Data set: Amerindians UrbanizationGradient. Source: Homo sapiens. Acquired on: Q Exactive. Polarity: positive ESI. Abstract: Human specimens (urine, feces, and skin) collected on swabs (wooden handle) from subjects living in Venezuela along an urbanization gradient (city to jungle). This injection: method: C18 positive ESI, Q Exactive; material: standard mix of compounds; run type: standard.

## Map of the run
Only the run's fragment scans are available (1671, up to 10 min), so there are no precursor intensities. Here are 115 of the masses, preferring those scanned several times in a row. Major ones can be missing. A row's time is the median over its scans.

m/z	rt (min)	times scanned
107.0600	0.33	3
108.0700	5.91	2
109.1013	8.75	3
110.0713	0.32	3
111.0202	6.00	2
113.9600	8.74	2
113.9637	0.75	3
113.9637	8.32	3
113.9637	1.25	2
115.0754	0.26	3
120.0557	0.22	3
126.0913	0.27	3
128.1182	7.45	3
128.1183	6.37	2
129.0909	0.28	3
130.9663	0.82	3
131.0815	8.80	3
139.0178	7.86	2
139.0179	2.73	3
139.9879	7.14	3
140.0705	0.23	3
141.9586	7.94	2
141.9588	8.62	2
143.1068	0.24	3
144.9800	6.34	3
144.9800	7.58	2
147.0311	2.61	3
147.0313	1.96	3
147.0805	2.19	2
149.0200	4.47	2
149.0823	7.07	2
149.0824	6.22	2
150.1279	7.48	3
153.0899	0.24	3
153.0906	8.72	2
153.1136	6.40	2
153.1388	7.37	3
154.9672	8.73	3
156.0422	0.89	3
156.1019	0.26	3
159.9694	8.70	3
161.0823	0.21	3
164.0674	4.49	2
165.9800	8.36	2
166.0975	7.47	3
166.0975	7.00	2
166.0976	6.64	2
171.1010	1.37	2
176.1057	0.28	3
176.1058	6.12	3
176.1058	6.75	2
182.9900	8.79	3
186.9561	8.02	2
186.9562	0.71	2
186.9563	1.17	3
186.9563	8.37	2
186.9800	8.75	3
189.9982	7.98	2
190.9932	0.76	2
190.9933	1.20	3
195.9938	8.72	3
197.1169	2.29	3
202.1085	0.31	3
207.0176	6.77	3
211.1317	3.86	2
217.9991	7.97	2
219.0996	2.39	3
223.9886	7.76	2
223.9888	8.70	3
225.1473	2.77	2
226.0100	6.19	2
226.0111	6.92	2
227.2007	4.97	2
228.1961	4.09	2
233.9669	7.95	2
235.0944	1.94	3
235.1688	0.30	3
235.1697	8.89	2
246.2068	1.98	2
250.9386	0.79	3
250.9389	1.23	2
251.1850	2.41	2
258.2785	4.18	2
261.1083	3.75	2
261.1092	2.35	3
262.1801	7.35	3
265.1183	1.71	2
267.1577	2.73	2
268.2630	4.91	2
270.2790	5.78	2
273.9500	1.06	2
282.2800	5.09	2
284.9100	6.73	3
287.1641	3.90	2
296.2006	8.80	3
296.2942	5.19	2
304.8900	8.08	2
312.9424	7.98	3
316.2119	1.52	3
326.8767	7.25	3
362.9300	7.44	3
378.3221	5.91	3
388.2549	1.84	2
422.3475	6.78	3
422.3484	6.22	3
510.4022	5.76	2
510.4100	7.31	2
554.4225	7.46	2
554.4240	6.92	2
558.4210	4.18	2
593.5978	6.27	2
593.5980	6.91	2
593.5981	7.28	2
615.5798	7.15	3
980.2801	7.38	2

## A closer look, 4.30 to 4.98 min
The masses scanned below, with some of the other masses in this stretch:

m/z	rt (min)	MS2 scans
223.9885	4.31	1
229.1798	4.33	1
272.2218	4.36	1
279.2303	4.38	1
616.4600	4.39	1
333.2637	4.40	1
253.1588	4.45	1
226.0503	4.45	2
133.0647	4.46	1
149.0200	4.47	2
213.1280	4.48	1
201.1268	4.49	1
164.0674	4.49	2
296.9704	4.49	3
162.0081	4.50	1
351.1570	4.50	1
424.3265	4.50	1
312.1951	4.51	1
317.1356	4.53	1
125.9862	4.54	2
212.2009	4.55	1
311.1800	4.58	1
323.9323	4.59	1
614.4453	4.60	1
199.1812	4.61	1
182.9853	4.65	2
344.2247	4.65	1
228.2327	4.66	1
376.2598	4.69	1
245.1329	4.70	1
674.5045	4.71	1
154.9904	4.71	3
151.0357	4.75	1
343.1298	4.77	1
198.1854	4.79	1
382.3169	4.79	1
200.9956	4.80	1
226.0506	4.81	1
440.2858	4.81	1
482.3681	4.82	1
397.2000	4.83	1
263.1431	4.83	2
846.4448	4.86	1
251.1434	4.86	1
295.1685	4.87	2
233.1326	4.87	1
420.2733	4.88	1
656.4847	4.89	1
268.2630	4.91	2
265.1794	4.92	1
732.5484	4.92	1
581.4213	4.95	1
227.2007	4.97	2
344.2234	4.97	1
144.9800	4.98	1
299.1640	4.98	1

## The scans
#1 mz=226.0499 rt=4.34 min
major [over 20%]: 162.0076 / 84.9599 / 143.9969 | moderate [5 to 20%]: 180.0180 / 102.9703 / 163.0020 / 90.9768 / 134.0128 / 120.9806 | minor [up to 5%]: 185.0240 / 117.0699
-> Probably not a sample metabolite as such: calcium adduct ion, CaC7H12N3O3+.

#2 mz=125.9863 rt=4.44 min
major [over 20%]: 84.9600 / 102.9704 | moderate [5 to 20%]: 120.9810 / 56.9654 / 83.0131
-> Probably not a sample metabolite as such: calcium adduct ion, CaC3H4NO2+.

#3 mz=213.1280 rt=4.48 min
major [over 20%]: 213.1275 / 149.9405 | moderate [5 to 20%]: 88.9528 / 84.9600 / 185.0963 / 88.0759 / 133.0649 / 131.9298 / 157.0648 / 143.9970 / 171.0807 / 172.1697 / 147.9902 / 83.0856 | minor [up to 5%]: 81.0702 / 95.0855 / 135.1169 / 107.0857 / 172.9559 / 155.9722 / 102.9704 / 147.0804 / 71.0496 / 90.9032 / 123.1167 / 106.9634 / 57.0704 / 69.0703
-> Precursor loses C2H4 to 185.0963, C3H6 to 171.0807, C4H8 to 157.0648. Fragments with one fitting formula: 135.1169 C10H15+, 107.0857 C8H11+, 95.0855 C7H11+, 81.0702 C6H9+, 69.0703 C5H9+.

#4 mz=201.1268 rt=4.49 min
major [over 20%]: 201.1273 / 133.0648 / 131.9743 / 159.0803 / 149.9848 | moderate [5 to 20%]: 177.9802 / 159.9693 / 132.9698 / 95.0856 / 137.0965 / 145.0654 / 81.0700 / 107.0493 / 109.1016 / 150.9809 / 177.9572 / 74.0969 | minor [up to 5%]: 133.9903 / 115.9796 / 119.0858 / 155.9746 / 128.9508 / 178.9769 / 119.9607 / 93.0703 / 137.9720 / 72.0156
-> Precursor loses C3H6 to 159.0803, C4H8 to 145.0654, C5H8 to 133.0648. Fragments with one fitting formula: 137.0965 C9H13O+, 119.0858 C9H11+, 109.1016 C8H13+, 107.0493 C7H7O+, 95.0856 C7H11+, 93.0703 C7H9+, 81.0700 C6H9+.

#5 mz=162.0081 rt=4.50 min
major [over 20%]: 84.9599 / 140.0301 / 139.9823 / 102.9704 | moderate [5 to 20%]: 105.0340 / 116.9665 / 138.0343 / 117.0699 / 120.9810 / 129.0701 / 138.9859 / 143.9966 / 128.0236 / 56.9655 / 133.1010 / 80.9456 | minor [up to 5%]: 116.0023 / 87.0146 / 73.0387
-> Likely inorganic or metal-containing ion.

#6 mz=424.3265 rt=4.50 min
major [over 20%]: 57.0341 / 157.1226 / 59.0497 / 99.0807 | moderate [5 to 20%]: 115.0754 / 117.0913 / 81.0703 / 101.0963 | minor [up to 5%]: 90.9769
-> [M+NH4]+ of C21H42O7; best candidate, uncertain: C=CCOCC(C)OCC(C)OCC(C)OCC(C)OCC(C)OCC(C)O. Likely class: Organooxygen compounds.
Fragment ions:
  157.1226 C9H17O2+
  117.0913 C6H13O2+
  115.0754 C6H11O2+
  101.0963 C6H13O+
  99.0807 C6H11O+
  81.0703 C6H9+
  59.0497 C3H7O+
  57.0341 C3H5O+
Structure candidates for C21H42O7 [M+NH4]+, most likely first:
  0.61 C=CCOCC(C)OCC(C)OCC(C)OCC(C)OCC(C)OCC(C)O
  0.03 C=CCOC(C)COC(C)COC(C)COC(C)COC(C)COC(C)CO (in silico)
  0.36 something else

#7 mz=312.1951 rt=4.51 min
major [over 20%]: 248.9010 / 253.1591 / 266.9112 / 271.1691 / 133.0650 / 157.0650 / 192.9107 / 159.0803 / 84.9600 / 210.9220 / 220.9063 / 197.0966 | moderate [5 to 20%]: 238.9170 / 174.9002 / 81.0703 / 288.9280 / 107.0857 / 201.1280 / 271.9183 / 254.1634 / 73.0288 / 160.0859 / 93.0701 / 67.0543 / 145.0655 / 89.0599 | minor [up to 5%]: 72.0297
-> Fragments with one fitting formula: 107.0857 C8H11+, 93.0701 C7H9+, 89.0599 C4H9O2+, 81.0703 C6H9+, 73.0288 C3H5O2+, 67.0543 C5H7+.

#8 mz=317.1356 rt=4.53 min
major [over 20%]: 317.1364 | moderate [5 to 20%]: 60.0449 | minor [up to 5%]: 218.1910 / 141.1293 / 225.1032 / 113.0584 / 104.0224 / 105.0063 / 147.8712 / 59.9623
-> Composition C16H22NaO5+; not identified further. A better scan would help confirm this.

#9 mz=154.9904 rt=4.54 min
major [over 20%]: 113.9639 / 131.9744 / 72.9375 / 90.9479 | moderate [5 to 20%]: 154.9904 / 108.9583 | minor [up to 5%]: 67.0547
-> Likely inorganic or metal-containing ion.

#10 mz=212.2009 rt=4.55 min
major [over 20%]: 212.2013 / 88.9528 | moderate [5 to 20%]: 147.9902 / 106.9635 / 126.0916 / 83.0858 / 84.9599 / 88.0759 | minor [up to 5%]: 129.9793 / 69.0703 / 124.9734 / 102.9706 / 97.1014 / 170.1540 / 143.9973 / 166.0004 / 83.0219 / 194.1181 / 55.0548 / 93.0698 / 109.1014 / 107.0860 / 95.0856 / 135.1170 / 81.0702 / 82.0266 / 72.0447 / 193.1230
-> C13H26NO+; most likely C13H25NO as [M+H]+. No structure assigned.

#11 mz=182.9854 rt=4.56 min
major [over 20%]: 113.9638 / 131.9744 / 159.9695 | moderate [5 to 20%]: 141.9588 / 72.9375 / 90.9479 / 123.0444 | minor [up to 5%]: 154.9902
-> Likely inorganic or metal-containing ion.

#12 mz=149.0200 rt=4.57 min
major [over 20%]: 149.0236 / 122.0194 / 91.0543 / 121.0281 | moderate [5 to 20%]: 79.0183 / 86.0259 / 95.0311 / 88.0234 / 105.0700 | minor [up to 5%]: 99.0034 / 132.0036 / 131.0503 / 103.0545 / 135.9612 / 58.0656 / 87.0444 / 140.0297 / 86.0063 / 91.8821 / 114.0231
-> Fragments with one fitting formula: 79.0183 C5H3O+.

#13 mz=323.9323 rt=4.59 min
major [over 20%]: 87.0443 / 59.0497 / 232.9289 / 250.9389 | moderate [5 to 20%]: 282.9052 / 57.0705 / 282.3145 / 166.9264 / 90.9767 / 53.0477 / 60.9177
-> Fragments with one fitting formula: 87.0443 C4H7O2+, 59.0497 C3H7O+, 57.0705 C4H9+.

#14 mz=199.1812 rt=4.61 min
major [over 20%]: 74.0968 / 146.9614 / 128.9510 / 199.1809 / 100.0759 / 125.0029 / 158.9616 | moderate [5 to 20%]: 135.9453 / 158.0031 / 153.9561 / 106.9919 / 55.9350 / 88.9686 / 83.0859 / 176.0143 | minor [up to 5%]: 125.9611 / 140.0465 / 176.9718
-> Ion formula probably C11H23N2O+. This spectrum alone may not be enough to confirm it. Some main peaks are unassigned, so the spectrum may be mixed.

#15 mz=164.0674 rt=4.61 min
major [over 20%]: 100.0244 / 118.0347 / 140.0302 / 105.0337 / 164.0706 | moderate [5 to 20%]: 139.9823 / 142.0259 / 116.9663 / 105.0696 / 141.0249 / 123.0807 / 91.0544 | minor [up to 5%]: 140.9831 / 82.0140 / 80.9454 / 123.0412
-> Fragments with one fitting formula: 91.0544 C7H7+.

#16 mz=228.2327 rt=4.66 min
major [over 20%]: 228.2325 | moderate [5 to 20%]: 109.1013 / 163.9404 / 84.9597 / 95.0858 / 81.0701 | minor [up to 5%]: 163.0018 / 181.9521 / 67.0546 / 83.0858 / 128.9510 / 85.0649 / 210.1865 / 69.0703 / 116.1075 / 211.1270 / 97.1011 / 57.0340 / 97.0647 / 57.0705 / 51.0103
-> C14H30NO+; most likely C14H29NO as [M+H]+. No structure assigned.
Fragment ions:
  228.2325 precursor
  116.1075 C6H14NO+
  109.1013 C8H13+
  97.1011 C7H13+
  97.0647 C6H9O+
  95.0858 C7H11+
  85.0649 C5H9O+
  83.0858 C6H11+
  81.0701 C6H9+
  69.0703 C5H9+
  67.0546 C5H7+
  57.0705 C4H9+
  57.0340 C3H5O+
Structure candidates for C14H29NO [M+H]+, most likely first:
  0.39 Tetradecanamide, CCCCCCCCCCCCCC(N)=O
  0.61 something else

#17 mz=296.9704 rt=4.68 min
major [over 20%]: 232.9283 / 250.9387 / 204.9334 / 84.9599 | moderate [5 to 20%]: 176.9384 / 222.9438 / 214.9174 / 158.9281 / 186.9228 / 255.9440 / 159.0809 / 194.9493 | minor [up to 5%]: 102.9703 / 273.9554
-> Likely inorganic or metal-containing ion.

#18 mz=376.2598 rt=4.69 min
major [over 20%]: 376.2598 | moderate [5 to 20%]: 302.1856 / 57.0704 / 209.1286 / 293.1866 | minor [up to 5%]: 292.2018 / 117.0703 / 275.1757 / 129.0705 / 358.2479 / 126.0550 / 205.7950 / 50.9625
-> [M+H]+ of C21H33N3O3, probably CC(C)(C)C(=O)Nc1cc(NC(=O)C(C)(C)C)cc(NC(=O)C(C)(C)C)c1.
Fragment ions:
  376.2598 precursor
  358.2479 C21H32N3O2+ loss of H2O
  302.1856 C17H24N3O2+ loss of C4H10O
  293.1866 C16H25N2O3+ loss of C5H9N
  292.2018 C16H26N3O2+ (piece *Nc1cc(NC(=O)C(C)(C)C)cc(NC(=O)C(C)(C)C)c1)
  275.1757 C16H23N2O2+ (piece *c1cc(NC(=O)C(C)(C)C)cc(NC(=O)C(C)(C)C)c1)
  209.1286 C11H17N2O2+
  129.0705 C10H9+
  126.0550 C6H8NO2+
  117.0703 C9H9+
  57.0704 C4H9+ (piece *C(C)(C)C)
Structure candidates for C21H33N3O3 [M+H]+, most likely first:
  0.75 CC(C)(C)C(=O)Nc1cc(NC(=O)C(C)(C)C)cc(NC(=O)C(C)(C)C)c1
  0.25 something else

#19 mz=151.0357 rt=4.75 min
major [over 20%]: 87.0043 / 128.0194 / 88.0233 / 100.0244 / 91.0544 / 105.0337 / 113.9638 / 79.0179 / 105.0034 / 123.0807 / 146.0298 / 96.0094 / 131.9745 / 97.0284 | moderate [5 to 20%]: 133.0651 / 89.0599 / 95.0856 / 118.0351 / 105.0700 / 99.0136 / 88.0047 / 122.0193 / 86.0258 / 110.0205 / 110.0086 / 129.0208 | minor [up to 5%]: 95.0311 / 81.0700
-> Not annotated.

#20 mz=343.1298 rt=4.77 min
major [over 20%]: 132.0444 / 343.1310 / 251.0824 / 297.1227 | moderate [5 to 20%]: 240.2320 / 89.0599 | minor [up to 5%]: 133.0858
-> Formula candidates: C18H19N2O5+ 0.81. If right, neutral C18H18N2O5, [M+H]+. Under C18H19N2O5+: assigned ions: 297.1227 C17H17N2O3+, 251.0824 C15H11N2O2+, 132.0444 C8H6NO+.

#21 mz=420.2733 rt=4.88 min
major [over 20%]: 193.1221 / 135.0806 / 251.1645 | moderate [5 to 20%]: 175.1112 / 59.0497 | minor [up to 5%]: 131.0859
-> [M+NH4]+ of C24H34O5, probably CC(O)COc1ccc(C(C)(C)c2ccc(OCC(C)OCC(C)O)cc2)cc1. Likely class: Benzene and substituted derivatives.
Fragment ions:
  251.1645 C15H23O3+ (piece *C(C)(C)c1ccc(OCC(C)OCC(C)O)cc1)
  193.1221 C12H17O2+ (piece *C(C)(C)c1ccc(OCC(C)O)cc1)
  175.1112 C12H15O+
  135.0806 C9H11O+
  131.0859 C10H11+
  59.0497 C3H7O+
Structure candidates for C24H34O5 [M+NH4]+, most likely first:
  0.71 CC(O)COc1ccc(C(C)(C)c2ccc(OCC(C)OCC(C)O)cc2)cc1
  0.29 something else

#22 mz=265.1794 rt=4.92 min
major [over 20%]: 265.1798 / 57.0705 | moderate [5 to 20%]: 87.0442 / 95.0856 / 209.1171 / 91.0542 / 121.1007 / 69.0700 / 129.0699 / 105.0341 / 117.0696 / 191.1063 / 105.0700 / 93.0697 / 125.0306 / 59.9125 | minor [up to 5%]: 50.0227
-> C16H25O3+; most likely C16H24O3 as [M+H]+. No structure assigned.
Fragment ions:
  265.1798 precursor
  209.1171 C12H17O3+ loss of C4H8
  191.1063 C12H15O2+ loss of C4H10O
  129.0699 C10H9+
  121.1007 C9H13+
  117.0696 C9H9+
  105.0700 C8H9+
  105.0341 C7H5O+
  95.0856 C7H11+
  93.0697 C7H9+
  91.0542 C7H7+
  87.0442 C4H7O2+
  69.0700 C5H9+
  57.0705 C4H9+

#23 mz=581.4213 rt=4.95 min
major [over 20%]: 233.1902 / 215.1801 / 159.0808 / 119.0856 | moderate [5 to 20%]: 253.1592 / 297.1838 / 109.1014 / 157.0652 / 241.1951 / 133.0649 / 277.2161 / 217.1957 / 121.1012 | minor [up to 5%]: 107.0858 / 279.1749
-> Formula candidates: C37H57O5+ 0.74. Under C37H57O5+: assigned product ions: 279.1749 C20H23O+, 277.2161 C18H29O2+, 253.1592 C18H21O+, 241.1951 C18H25+, 233.1902 C16H25O+, 217.1957 C16H25+, 215.1801 C16H23+, 159.0808 C11H11O+, 157.0652 C11H9O+, 133.0649 C9H9O+, 121.1012 C9H13+, 119.0856 C9H11+, 109.1014 C8H13+, 107.0858 C8H11+.

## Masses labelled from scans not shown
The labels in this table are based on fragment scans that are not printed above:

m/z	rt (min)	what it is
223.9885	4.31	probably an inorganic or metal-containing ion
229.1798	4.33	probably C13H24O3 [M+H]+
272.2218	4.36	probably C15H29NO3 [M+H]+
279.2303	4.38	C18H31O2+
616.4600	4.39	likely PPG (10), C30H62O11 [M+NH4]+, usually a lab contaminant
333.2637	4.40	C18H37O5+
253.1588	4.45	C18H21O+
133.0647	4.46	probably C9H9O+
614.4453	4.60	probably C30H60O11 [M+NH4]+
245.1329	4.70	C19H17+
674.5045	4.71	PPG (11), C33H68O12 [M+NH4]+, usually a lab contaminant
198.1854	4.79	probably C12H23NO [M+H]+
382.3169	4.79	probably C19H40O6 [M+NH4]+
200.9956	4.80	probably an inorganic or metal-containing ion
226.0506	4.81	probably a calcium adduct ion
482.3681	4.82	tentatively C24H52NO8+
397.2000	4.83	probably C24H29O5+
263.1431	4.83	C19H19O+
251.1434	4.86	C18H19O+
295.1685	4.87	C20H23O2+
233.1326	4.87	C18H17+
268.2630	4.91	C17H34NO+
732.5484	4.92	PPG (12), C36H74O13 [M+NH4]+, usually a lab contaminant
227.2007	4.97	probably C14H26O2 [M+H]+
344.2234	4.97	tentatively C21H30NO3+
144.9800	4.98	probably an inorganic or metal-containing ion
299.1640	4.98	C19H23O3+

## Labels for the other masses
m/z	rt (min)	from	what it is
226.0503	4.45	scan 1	probably a calcium adduct ion
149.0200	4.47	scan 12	no label
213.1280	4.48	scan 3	no label
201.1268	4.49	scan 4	no label
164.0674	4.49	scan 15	no label
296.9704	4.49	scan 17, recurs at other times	probably an inorganic or metal-containing ion (perhaps background, or a peak's tail)
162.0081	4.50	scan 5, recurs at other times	probably an inorganic or metal-containing ion (perhaps background, or a peak's tail)
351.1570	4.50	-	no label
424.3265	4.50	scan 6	tentatively C=CCOCC(C)OCC(C)OCC(C)OCC(C)OCC(C)OCC(C)O, C21H42O7 [M+NH4]+, usually a lab contaminant
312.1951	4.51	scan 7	no label
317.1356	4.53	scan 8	probably C16H22NaO5+
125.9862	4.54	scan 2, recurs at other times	probably a calcium adduct ion (perhaps background, or a peak's tail)
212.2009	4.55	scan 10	probably C13H25NO [M+H]+
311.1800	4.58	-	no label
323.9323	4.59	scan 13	no label
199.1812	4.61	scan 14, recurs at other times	tentatively C11H23N2O+ (the spectrum may be mixed) (perhaps background, or a peak's tail)
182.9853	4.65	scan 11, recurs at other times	probably an inorganic or metal-containing ion (perhaps background, or a peak's tail)
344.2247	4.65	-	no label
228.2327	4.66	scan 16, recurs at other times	probably C14H29NO [M+H]+ (perhaps background, or a peak's tail)
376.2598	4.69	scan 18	likely CC(C)(C)C(=O)Nc1cc(NC(=O)C(C)(C)C)cc(NC(=O)C(C)(C)C)c1, C21H33N3O3 [M+H]+, usually a lab contaminant
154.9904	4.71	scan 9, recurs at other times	probably an inorganic or metal-containing ion (perhaps background, or a peak's tail)
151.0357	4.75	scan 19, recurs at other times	no label (perhaps background, or a peak's tail)
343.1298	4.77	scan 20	no label
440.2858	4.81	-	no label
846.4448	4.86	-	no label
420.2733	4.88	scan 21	likely CC(O)COc1ccc(C(C)(C)c2ccc(OCC(C)OCC(C)O)cc2)cc1, C24H34O5 [M+NH4]+, usually a lab contaminant
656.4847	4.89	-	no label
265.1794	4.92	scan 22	probably C16H24O3 [M+H]+
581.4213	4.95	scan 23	no label